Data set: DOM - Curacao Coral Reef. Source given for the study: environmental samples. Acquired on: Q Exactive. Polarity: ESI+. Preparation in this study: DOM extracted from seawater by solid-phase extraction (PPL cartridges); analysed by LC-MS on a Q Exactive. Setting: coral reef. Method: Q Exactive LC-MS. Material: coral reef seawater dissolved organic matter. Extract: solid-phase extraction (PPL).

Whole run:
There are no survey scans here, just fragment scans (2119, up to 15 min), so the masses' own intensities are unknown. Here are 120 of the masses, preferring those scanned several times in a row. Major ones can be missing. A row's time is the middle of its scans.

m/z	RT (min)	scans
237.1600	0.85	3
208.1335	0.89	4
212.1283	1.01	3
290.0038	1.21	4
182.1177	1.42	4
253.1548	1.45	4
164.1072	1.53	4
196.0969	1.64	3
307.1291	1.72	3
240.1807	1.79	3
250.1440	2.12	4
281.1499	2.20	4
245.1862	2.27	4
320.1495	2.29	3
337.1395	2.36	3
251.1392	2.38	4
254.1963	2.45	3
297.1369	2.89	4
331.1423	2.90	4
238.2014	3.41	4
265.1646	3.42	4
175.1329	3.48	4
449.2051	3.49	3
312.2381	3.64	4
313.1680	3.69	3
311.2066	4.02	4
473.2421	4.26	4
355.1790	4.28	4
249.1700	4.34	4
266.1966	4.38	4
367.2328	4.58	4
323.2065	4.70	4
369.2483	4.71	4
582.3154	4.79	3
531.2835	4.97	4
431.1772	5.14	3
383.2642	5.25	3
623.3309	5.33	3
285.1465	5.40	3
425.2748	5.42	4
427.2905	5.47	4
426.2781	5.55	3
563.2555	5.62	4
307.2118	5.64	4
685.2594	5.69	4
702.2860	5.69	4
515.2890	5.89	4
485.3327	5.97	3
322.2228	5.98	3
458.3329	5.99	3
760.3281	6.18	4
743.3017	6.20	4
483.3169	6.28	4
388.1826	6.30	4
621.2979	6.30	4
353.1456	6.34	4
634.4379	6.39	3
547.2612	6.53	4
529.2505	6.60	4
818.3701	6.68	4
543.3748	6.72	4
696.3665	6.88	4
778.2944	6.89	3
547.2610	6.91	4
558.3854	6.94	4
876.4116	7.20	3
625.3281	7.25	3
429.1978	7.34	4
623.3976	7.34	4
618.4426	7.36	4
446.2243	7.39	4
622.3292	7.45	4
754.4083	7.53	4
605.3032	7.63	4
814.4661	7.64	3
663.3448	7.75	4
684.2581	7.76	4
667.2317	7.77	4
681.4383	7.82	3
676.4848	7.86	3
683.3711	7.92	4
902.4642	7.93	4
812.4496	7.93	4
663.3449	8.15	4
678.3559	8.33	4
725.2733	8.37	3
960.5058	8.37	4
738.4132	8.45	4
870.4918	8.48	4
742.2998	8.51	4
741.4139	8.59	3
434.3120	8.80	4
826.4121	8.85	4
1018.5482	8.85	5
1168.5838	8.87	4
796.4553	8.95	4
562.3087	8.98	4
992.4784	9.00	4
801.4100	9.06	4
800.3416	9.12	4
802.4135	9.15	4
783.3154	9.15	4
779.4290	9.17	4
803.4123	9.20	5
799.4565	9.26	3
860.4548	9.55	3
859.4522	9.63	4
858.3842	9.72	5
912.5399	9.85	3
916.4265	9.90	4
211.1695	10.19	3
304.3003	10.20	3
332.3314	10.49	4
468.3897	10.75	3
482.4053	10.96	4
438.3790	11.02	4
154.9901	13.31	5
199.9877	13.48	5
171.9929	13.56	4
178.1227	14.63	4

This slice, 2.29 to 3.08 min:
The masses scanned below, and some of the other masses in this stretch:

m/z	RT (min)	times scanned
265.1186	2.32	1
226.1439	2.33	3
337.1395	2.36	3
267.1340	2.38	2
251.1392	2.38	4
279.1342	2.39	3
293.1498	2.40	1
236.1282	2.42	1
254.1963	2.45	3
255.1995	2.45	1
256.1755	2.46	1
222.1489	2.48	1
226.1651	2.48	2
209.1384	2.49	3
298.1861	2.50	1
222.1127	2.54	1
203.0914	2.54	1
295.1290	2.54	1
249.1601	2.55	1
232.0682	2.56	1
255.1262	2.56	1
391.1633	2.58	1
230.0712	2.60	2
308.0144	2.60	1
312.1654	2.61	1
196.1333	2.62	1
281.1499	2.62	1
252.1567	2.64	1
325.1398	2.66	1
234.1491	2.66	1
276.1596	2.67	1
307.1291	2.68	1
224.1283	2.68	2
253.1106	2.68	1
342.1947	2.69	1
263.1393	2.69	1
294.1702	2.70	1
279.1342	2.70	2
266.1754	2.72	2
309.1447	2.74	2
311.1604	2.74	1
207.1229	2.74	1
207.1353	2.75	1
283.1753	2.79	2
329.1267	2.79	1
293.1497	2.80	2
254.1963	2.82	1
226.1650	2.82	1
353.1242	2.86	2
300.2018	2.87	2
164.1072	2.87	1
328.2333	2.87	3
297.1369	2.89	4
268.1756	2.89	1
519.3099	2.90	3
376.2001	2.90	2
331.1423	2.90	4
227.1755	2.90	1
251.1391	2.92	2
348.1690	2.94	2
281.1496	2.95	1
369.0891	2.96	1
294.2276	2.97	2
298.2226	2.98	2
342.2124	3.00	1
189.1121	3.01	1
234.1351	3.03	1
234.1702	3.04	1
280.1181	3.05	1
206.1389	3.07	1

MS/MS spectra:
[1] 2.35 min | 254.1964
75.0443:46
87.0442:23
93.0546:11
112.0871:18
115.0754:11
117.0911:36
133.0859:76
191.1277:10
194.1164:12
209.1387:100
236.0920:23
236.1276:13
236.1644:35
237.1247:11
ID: Ion formula probably C11H28NO5+.
Peak assignments: 75.0443 C3H7O2+; 87.0442 C4H7O2+; 93.0546 C3H9O3+; 115.0754 C6H11O2+; 117.0911 C6H13O2+; 133.0859 C6H13O3+; 191.1277 C9H19O4+; 209.1387 C9H21O5+ (C2H7N lost)

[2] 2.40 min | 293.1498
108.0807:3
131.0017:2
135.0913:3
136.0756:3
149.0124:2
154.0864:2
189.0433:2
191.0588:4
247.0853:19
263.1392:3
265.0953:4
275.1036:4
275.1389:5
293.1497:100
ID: Composition C15H21N2O4+; not identified further. This scan alone may not settle the call.

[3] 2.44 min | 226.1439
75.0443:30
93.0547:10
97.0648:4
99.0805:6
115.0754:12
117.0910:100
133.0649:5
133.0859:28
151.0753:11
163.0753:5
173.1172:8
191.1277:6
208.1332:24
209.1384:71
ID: Likely formula C12H19NO3 ([M+H]+, ion C12H20NO3+).
Peak assignments: 75.0443 C3H7O2+; 93.0547 C3H9O3+; 97.0648 C6H9O+; 99.0805 C6H11O+; 115.0754 C6H11O2+; 117.0910 C6H13O2+; 133.0649 C9H9O+; 151.0753 C9H11O2+ (C3H9NO lost); 163.0753 C10H11O2+; 173.1172 C9H17O3+ (C3H3N lost); 208.1332 C12H18NO2+ (H2O lost)

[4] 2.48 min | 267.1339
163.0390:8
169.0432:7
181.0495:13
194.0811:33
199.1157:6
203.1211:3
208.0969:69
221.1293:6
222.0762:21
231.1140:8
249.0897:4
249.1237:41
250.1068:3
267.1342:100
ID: Likely formula C13H18N2O4 ([M+H]+, ion C13H19N2O4+).
Peak assignments: 163.0390 C9H7O3+; 181.0495 C9H9O4+ (C4H10N2 lost); 194.0811 C10H12NO3+ (C3H7NO lost); 208.0969 C11H14NO3+ (C2H5NO lost); 221.1293 C12H17N2O2+ (CH2O2 lost); 222.0762 C11H12NO4+ (C2H7N lost); 249.1237 C13H17N2O3+ (H2O lost); 250.1068 C13H16NO4+ (NH3 lost); 267.1342 C13H19N2O4+ precursor

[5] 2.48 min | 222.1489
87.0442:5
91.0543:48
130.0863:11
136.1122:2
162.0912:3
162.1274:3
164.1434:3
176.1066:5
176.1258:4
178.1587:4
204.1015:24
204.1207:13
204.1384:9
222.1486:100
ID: Composition C13H20NO2+; not identified further.
Peak assignments: 87.0442 C4H7O2+; 91.0543 C7H7+; 130.0863 C6H12NO2+ (C7H8 lost); 136.1122 C9H14N+ (C4H6O2 lost); 162.0912 C10H12NO+ (C3H8O lost); 162.1274 C11H16N+ (C2H4O2 lost); 164.1434 C11H18N+ (C2H2O2 lost); 176.1066 C11H14NO+ (C2H6O lost); 178.1587 C12H20N+ (CO2 lost); 204.1384 C13H18NO+ (H2O lost); 222.1486 C13H20NO2+ precursor

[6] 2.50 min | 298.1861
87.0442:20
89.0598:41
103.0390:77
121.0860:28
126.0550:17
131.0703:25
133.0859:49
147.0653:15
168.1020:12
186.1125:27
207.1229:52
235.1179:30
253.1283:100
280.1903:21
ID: Composition C12H28NO7+; not identified further.
Peak assignments: 87.0442 C4H7O2+; 89.0598 C4H9O2+; 103.0390 C4H7O3+; 121.0860 C5H13O3+; 131.0703 C6H11O3+; 133.0859 C6H13O3+; 147.0653 C6H11O4+; 168.1020 C9H14NO2+; 186.1125 C9H16NO3+; 207.1229 C9H19O5+ (C3H9NO2 lost); 235.1179 C10H19O6+; 253.1283 C10H21O7+ (C2H7N lost)

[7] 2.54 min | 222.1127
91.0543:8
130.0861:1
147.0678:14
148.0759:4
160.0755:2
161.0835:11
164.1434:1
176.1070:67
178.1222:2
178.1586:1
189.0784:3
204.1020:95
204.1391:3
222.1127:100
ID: Likely formula C12H15NO3 ([M+H]+, ion C12H16NO3+).
Peak assignments: 91.0543 C7H7+; 147.0678 C9H9NO+•; 148.0759 C9H10NO+ (C3H6O2 lost); 161.0835 C10H11NO+•; 176.1070 C11H14NO+ (CH2O2 lost); 204.1020 C12H14NO2+ (H2O lost); 222.1127 C12H16NO3+ precursor

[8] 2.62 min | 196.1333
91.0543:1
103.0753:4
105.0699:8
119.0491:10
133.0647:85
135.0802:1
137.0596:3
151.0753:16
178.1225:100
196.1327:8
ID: Composition C11H18NO2+; not identified further.
Peak assignments: 103.0753 C5H11O2+ (C6H7N lost); 105.0699 C8H9+ (C3H9NO2 lost); 119.0491 C8H7O+; 133.0647 C9H9O+; 151.0753 C9H11O2+ (C2H7N lost); 178.1225 C11H16NO+ (H2O lost); 196.1327 C11H18NO2+ precursor

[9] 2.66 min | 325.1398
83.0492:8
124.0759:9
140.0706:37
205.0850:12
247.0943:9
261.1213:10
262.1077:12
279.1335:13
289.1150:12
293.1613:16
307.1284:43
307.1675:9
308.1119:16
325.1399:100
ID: Composition C15H21N2O6+; not identified further.
Peak assignments: 83.0492 C5H7O+; 124.0759 C7H10NO+; 140.0706 C7H10NO2+; 205.0850 C12H13O3+; 262.1077 C14H16NO4+ (CH5NO2 lost); 279.1335 C14H19N2O4+ (CH2O2 lost); 307.1284 C15H19N2O5+ (H2O lost); 308.1119 C15H18NO6+ (NH3 lost); 325.1399 C15H21N2O6+ precursor

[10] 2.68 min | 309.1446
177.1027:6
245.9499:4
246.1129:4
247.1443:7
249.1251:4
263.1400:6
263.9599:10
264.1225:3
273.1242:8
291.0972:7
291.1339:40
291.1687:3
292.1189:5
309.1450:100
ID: Ion formula probably C15H21N2O5+.
Peak assignments: 177.1027 C10H13N2O+; 246.1129 C14H16NO3+ (CH5NO2 lost); 247.1443 C14H19N2O2+ (CH2O3 lost); 263.1400 C14H19N2O3+ (CH2O2 lost); 264.1225 C14H18NO4+ (CH3NO lost); 273.1242 C15H17N2O3+ (2 H2O lost); 291.1339 C15H19N2O4+ (H2O lost); 292.1189 C15H18NO5+ (NH3 lost); 309.1450 C15H21N2O5+ precursor

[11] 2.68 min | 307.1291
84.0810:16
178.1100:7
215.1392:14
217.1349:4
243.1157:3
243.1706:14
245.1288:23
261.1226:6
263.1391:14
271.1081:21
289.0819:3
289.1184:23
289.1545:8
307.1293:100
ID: Ion formula probably C15H19N2O5+.
Peak assignments: 84.0810 C5H10N+; 178.1100 C10H14N2O+•; 245.1288 C14H17N2O2+ (CH2O3 lost); 261.1226 C14H17N2O3+ (CH2O2 lost); 263.1391 C14H19N2O3+ (CO2 lost); 271.1081 C15H15N2O3+ (2 H2O lost); 289.1184 C15H17N2O4+ (H2O lost); 307.1293 C15H19N2O5+ precursor

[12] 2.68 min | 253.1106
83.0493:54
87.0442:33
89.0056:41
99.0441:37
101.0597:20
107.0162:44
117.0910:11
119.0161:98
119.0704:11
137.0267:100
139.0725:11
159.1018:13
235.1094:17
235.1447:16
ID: Ion formula probably C10H21O5S+.
Peak assignments: 83.0493 C5H7O+; 87.0442 C4H7O2+; 89.0056 C3H5OS+; 99.0441 C5H7O2+; 101.0597 C5H9O2+; 107.0162 C3H7O2S+; 117.0910 C6H13O2+; 119.0161 C4H7O2S+; 119.0704 C5H11O3+; 137.0267 C4H9O3S+; 159.1018 C8H15O3+ (C2H6O2S lost)

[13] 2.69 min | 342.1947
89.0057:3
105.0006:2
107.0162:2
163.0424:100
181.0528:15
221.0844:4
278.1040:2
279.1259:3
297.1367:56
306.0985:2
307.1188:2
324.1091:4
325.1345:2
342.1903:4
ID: Losses from the precursor: C2H7N to 297.1367. Tentative formulas, best first: C14H32NO6S+ 0.19. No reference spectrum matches.

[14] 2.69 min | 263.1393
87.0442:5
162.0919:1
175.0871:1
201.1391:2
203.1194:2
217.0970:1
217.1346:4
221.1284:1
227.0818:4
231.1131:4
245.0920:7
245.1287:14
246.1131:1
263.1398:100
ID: Composition C14H19N2O3+; not identified further.
Peak assignments: 87.0442 C4H7O2+; 162.0919 C10H12NO+; 175.0871 C10H11N2O+ (C4H8O2 lost); 201.1391 C13H17N2+ (CH2O3 lost); 217.0970 C12H13N2O2+ (C2H6O lost); 221.1284 C12H17N2O2+ (C2H2O lost); 231.1131 C13H15N2O2+ (CH4O lost); 245.1287 C14H17N2O2+ (H2O lost); 246.1131 C14H16NO3+ (NH3 lost); 263.1398 C14H19N2O3+ precursor

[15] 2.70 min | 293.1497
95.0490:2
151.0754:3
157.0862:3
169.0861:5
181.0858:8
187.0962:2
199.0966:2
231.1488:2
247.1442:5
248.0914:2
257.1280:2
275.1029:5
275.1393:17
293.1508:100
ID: Composition C15H21N2O4+; not identified further.
Ranked candidates for C15H20N2O4 [M+H]+: Epiderstatin, CC1CC(C)C(O)=NC1=CC(=O)CC1CC(=O)N=C(O)C1, p=0.27; none of these, p=0.73
Peak assignments: 95.0490 C6H7O+; 151.0754 C9H11O2+; 157.0862 C8H13O3+; 169.0861 C9H13O3+; 181.0858 C10H13O3+; 187.0962 C9H15O4+; 199.0966 C10H15O4+ (C5H6N2 lost); 231.1488 C14H19N2O+ (CH2O3 lost); 247.1442 C14H19N2O2+ (CH2O2 lost); 248.0914 C13H14NO4+ (C2H7N lost); 257.1280 C15H17N2O2+ (2 H2O lost); 275.1393 C15H19N2O3+ (H2O lost); 293.1508 C15H21N2O4+ precursor

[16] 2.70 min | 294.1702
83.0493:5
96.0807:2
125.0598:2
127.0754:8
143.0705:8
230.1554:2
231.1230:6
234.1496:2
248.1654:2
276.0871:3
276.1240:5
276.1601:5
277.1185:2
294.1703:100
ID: Composition C16H24NO4+; not identified further.
Peak assignments: 83.0493 C5H7O+; 96.0807 C6H10N+; 125.0598 C7H9O2+; 127.0754 C7H11O2+; 143.0705 C7H11O3+; 234.1496 C14H20NO2+ (C2H4O2 lost); 248.1654 C15H22NO2+ (CH2O2 lost); 276.1601 C16H22NO3+ (H2O lost); 294.1703 C16H24NO4+ precursor

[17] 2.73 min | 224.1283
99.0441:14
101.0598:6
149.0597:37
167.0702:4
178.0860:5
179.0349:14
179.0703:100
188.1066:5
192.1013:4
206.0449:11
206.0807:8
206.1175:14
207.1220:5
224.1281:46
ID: Composition C12H18NO3+; not identified further.
Peak assignments: 99.0441 C5H7O2+; 101.0598 C5H9O2+; 149.0597 C9H9O2+ (C3H9NO lost); 167.0702 C9H11O3+ (C3H7N lost); 178.0860 C10H12NO2+ (C2H6O lost); 179.0703 C10H11O3+ (C2H7N lost); 188.1066 C12H14NO+ (2 H2O lost); 192.1013 C11H14NO2+ (CH4O lost); 206.1175 C12H16NO2+ (H2O lost); 224.1281 C12H18NO3+ precursor

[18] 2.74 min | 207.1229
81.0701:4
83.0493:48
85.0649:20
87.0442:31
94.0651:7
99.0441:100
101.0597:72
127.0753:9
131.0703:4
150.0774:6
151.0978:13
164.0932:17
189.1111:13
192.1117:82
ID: Likely formula C9H18O5 ([M+H]+, ion C9H19O5+).
Peak assignments: 83.0493 C5H7O+; 85.0649 C5H9O+; 87.0442 C4H7O2+; 99.0441 C5H7O2+; 101.0597 C5H9O2+; 127.0753 C7H11O2+

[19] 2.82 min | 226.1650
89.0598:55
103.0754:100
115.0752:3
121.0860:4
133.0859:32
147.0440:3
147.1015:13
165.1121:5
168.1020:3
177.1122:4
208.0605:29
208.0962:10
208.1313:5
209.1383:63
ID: [M+NH4]+ of C9H20O5, probably COCCOCCOCCOCCO. Likely class: Organooxygen compounds.
Ranked candidates for C9H20O5 [M+NH4]+: COCCOCCOCCOCCO, p=0.71; none of these, p=0.29
Peak assignments: 89.0598 C4H9O2+; 103.0754 C5H11O2+ (*CCOCCOC); 121.0860 C5H13O3+; 133.0859 C6H13O3+; 147.1015 C7H15O3+ (*CCOCCOCCOC); 165.1121 C7H17O4+ (C2H7NO lost); 177.1122 C8H17O4+; 209.1383 C9H21O5+ (NH3 lost)

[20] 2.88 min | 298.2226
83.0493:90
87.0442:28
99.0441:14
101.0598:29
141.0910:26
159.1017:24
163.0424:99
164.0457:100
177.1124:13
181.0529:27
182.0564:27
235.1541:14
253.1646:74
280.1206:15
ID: Likely formula C13H28O6 ([M+NH4]+, ion C13H32NO6+). This scan alone may not settle the call.
Peak assignments: 83.0493 C5H7O+; 87.0442 C4H7O2+; 99.0441 C5H7O2+; 101.0598 C5H9O2+; 141.0910 C8H13O2+; 159.1017 C8H15O3+; 235.1541 C11H23O5+; 253.1646 C11H25O6+ (C2H7N lost)

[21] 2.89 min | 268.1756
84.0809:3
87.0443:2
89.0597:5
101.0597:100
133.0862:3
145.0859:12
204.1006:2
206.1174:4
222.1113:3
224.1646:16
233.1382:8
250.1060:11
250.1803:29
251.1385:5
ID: Likely formula C11H22O6 ([M+NH4]+, ion C11H26NO6+).
Peak assignments: 89.0597 C4H9O2+; 101.0597 C5H9O2+; 145.0859 C7H13O3+; 233.1382 C11H21O5+ (H2O + NH3 lost)

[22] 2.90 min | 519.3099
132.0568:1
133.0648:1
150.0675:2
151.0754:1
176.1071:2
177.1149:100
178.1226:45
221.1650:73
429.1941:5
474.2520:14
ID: Losses from the precursor: C2H7N to 474.2520. Tentative formulas, best first: C25H47N2O7S+ 0.15. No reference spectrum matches.

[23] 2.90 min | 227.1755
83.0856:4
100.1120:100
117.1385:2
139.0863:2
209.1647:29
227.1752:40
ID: Composition C12H23N2O2+; not identified further.
Peak assignments: 83.0856 C6H11+; 100.1120 C6H14N+; 209.1647 C12H21N2O+ (H2O lost); 227.1752 C12H23N2O2+ precursor

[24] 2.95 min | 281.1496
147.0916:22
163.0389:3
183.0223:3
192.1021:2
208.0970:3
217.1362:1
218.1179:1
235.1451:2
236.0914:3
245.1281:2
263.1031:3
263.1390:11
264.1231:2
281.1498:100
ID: Composition C14H21N2O4+; not identified further.
Peak assignments: 147.0916 C9H11N2+; 163.0389 C9H7O3+; 192.1021 C11H14NO2+ (C3H7NO2 lost); 208.0970 C11H14NO3+ (C3H7NO lost); 218.1179 C13H16NO2+ (CH5NO2 lost); 235.1451 C13H19N2O2+ (CH2O2 lost); 236.0914 C12H14NO4+ (C2H7N lost); 245.1281 C14H17N2O2+ (2 H2O lost); 263.1390 C14H19N2O3+ (H2O lost); 264.1231 C14H18NO4+ (NH3 lost); 281.1498 C14H21N2O4+ precursor

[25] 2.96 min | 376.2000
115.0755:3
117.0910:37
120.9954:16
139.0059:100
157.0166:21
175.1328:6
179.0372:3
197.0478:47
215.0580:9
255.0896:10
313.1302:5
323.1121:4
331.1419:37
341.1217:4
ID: Likely formula C14H30O8S ([M+NH4]+, ion C14H34NO8S+).
Peak assignments: 117.0910 C6H13O2+; 120.9954 C3H5O3S+; 139.0059 C3H7O4S+; 157.0166 C3H9O5S+; 175.1328 C9H19O3+; 197.0478 C6H13O5S+; 215.0580 C6H15O6S+; 331.1419 C12H27O8S+ (C2H7N lost)

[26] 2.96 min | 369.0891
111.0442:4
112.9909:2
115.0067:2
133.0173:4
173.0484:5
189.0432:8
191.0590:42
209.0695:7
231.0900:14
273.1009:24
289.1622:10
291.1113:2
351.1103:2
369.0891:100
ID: Reads as metal adduct ion.

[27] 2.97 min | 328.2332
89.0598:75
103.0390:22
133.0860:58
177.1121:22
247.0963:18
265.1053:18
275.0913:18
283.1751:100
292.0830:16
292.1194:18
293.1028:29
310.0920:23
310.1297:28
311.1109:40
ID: Likely formula C14H30O7 ([M+NH4]+, ion C14H34NO7+). Likely class: Organooxygen compounds.
Peak assignments: 89.0598 C4H9O2+; 103.0390 C4H7O3+; 133.0860 C6H13O3+; 177.1121 C8H17O4+; 283.1751 C12H27O7+ (C2H7N lost)

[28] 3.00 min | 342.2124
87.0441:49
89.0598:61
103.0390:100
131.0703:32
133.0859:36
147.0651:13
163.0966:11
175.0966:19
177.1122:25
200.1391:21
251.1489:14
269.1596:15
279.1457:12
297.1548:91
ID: Likely formula C14H28O8 ([M+NH4]+, ion C14H32NO8+).
Peak assignments: 87.0441 C4H7O2+; 89.0598 C4H9O2+; 103.0390 C4H7O3+; 131.0703 C6H11O3+; 133.0859 C6H13O3+; 147.0651 C6H11O4+; 163.0966 C7H15O4+; 175.0966 C8H15O4+; 177.1122 C8H17O4+; 251.1489 C11H23O6+ (C3H9NO2 lost); 269.1596 C11H25O7+ (C3H7NO lost); 297.1548 C12H25O8+ (C2H7N lost)

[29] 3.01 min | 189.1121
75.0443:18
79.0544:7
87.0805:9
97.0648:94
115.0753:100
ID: Composition C9H17O4+; not identified further. May be an in-source fragment.
Peak assignments: 75.0443 C3H7O2+; 79.0544 C6H7+; 87.0805 C5H11O+; 97.0648 C6H9O+ (C3H8O3 lost); 115.0753 C6H11O2+ (C3H6O2 lost)

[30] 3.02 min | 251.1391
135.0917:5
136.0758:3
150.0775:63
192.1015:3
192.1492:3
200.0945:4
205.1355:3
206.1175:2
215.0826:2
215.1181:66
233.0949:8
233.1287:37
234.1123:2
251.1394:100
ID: Likely formula C13H18N2O3 ([M+H]+, ion C13H19N2O3+).
Peak assignments: 135.0917 C8H11N2+; 136.0758 C8H10NO+; 192.1015 C11H14NO2+ (C2H5NO lost); 215.1181 C13H15N2O+ (2 H2O lost); 233.1287 C13H17N2O2+ (H2O lost); 251.1394 C13H19N2O3+ precursor

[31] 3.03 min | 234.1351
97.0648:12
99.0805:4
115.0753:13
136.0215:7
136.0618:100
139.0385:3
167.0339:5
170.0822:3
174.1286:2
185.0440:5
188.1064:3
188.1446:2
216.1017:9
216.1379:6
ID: Ion formula probably C11H16N5O+.
Peak assignments: 97.0648 C6H9O+; 136.0618 C5H6N5+ (C6H10O lost)

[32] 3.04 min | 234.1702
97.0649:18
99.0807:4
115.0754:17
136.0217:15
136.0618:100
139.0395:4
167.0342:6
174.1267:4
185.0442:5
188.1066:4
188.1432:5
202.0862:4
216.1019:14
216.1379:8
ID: Ion formula probably C11H24NO4+. This ion alone may not settle the call.

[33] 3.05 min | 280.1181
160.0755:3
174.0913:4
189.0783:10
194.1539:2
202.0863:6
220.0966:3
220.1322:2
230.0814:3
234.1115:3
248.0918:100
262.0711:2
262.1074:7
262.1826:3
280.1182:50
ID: Composition C14H18NO5+; not identified further.
Peak assignments: 174.0913 C11H12NO+; 202.0863 C12H12NO2+ (C2H6O3 lost); 248.0918 C13H14NO4+ (CH4O lost); 262.1074 C14H16NO4+ (H2O lost); 280.1182 C14H18NO5+ precursor

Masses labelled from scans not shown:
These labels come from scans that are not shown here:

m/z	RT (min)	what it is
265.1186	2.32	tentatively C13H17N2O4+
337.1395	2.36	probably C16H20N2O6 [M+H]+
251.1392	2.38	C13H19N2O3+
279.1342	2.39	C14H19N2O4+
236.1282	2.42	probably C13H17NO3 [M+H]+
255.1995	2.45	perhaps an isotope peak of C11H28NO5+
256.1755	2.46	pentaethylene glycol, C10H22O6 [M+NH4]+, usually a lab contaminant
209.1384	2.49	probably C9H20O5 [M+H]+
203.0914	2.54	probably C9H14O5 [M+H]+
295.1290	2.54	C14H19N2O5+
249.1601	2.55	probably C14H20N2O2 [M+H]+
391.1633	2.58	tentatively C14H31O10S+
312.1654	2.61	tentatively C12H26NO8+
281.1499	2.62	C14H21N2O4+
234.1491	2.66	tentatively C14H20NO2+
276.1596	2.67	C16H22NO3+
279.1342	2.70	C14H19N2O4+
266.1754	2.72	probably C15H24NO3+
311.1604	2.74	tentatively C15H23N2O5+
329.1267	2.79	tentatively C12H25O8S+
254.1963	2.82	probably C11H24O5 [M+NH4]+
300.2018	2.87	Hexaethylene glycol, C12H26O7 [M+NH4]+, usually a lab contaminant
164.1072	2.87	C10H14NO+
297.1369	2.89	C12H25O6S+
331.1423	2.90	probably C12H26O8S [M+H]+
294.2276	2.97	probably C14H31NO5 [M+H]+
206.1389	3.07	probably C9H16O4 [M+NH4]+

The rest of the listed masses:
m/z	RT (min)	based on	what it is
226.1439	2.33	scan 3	probably C12H19NO3 [M+H]+
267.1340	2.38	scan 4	probably C13H18N2O4 [M+H]+
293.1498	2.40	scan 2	probably C15H21N2O4+
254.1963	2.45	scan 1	tentatively C11H28NO5+
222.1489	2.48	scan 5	C13H20NO2+
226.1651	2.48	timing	probably [M+NH4]+ of the molecule that gives 209.1384 (C9H20O5)
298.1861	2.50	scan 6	C12H28NO7+
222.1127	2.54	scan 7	probably C12H15NO3 [M+H]+
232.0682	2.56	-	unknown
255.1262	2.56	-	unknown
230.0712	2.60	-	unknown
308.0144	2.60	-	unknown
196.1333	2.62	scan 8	C11H18NO2+
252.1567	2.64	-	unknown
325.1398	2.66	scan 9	C15H21N2O6+
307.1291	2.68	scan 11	tentatively C15H19N2O5+
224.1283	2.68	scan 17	C12H18NO3+
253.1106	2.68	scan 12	tentatively C10H21O5S+
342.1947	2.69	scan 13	unknown
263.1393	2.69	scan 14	C14H19N2O3+
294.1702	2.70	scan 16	C16H24NO4+
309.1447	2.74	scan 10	tentatively C15H21N2O5+
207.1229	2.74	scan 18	probably C9H18O5 [M+H]+
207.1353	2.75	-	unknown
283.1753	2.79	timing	probably [M+H]+ of the molecule that gives 300.2018 (Hexaethylene glycol), usually a lab contaminant
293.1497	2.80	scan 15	C15H21N2O4+
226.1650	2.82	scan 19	likely COCCOCCOCCOCCO, C9H20O5 [M+NH4]+, usually a lab contaminant
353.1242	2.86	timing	probably [M+Na]+ of the molecule that gives 331.1423 (C12H26O8S)
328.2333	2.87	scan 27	probably C14H30O7 [M+NH4]+
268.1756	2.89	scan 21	probably C11H22O6 [M+NH4]+
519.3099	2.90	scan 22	unknown
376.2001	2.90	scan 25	probably C14H30O8S [M+NH4]+
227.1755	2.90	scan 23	C12H23N2O2+
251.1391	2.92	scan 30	probably C13H18N2O3 [M+H]+
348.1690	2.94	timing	probably [M+NH4]+ of the molecule that gives 331.1423 (C12H26O8S)
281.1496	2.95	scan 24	C14H21N2O4+
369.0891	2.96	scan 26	probably a metal adduct ion
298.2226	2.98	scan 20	probably C13H28O6 [M+NH4]+
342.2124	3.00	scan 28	probably C14H28O8 [M+NH4]+
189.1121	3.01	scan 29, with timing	probably [M+H]+ of the molecule that gives 206.1389 (C9H16O4)
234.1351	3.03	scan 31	tentatively C11H16N5O+
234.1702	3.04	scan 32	tentatively C11H24NO4+
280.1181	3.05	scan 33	C14H18NO5+

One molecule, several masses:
- At 2.49 min, 2 masses probably come from one molecule, C9H20O5: 209.1384 [M+H]+ and 226.1651 [M+NH4]+.
- At 2.87 min, 2 masses probably come from one molecule, Hexaethylene glycol (C12H26O7), usually a lab contaminant: 300.2018 [M+NH4]+ and 283.1753 [M+H]+.
- At 2.90 min, 3 masses probably come from one molecule, C12H26O8S: 331.1423 [M+H]+, 353.1242 [M+Na]+ and 348.1690 [M+NH4]+.
- At 3.07 min, 2 masses probably come from one molecule, C9H16O4: 206.1389 [M+NH4]+ and 189.1121 [M+H]+.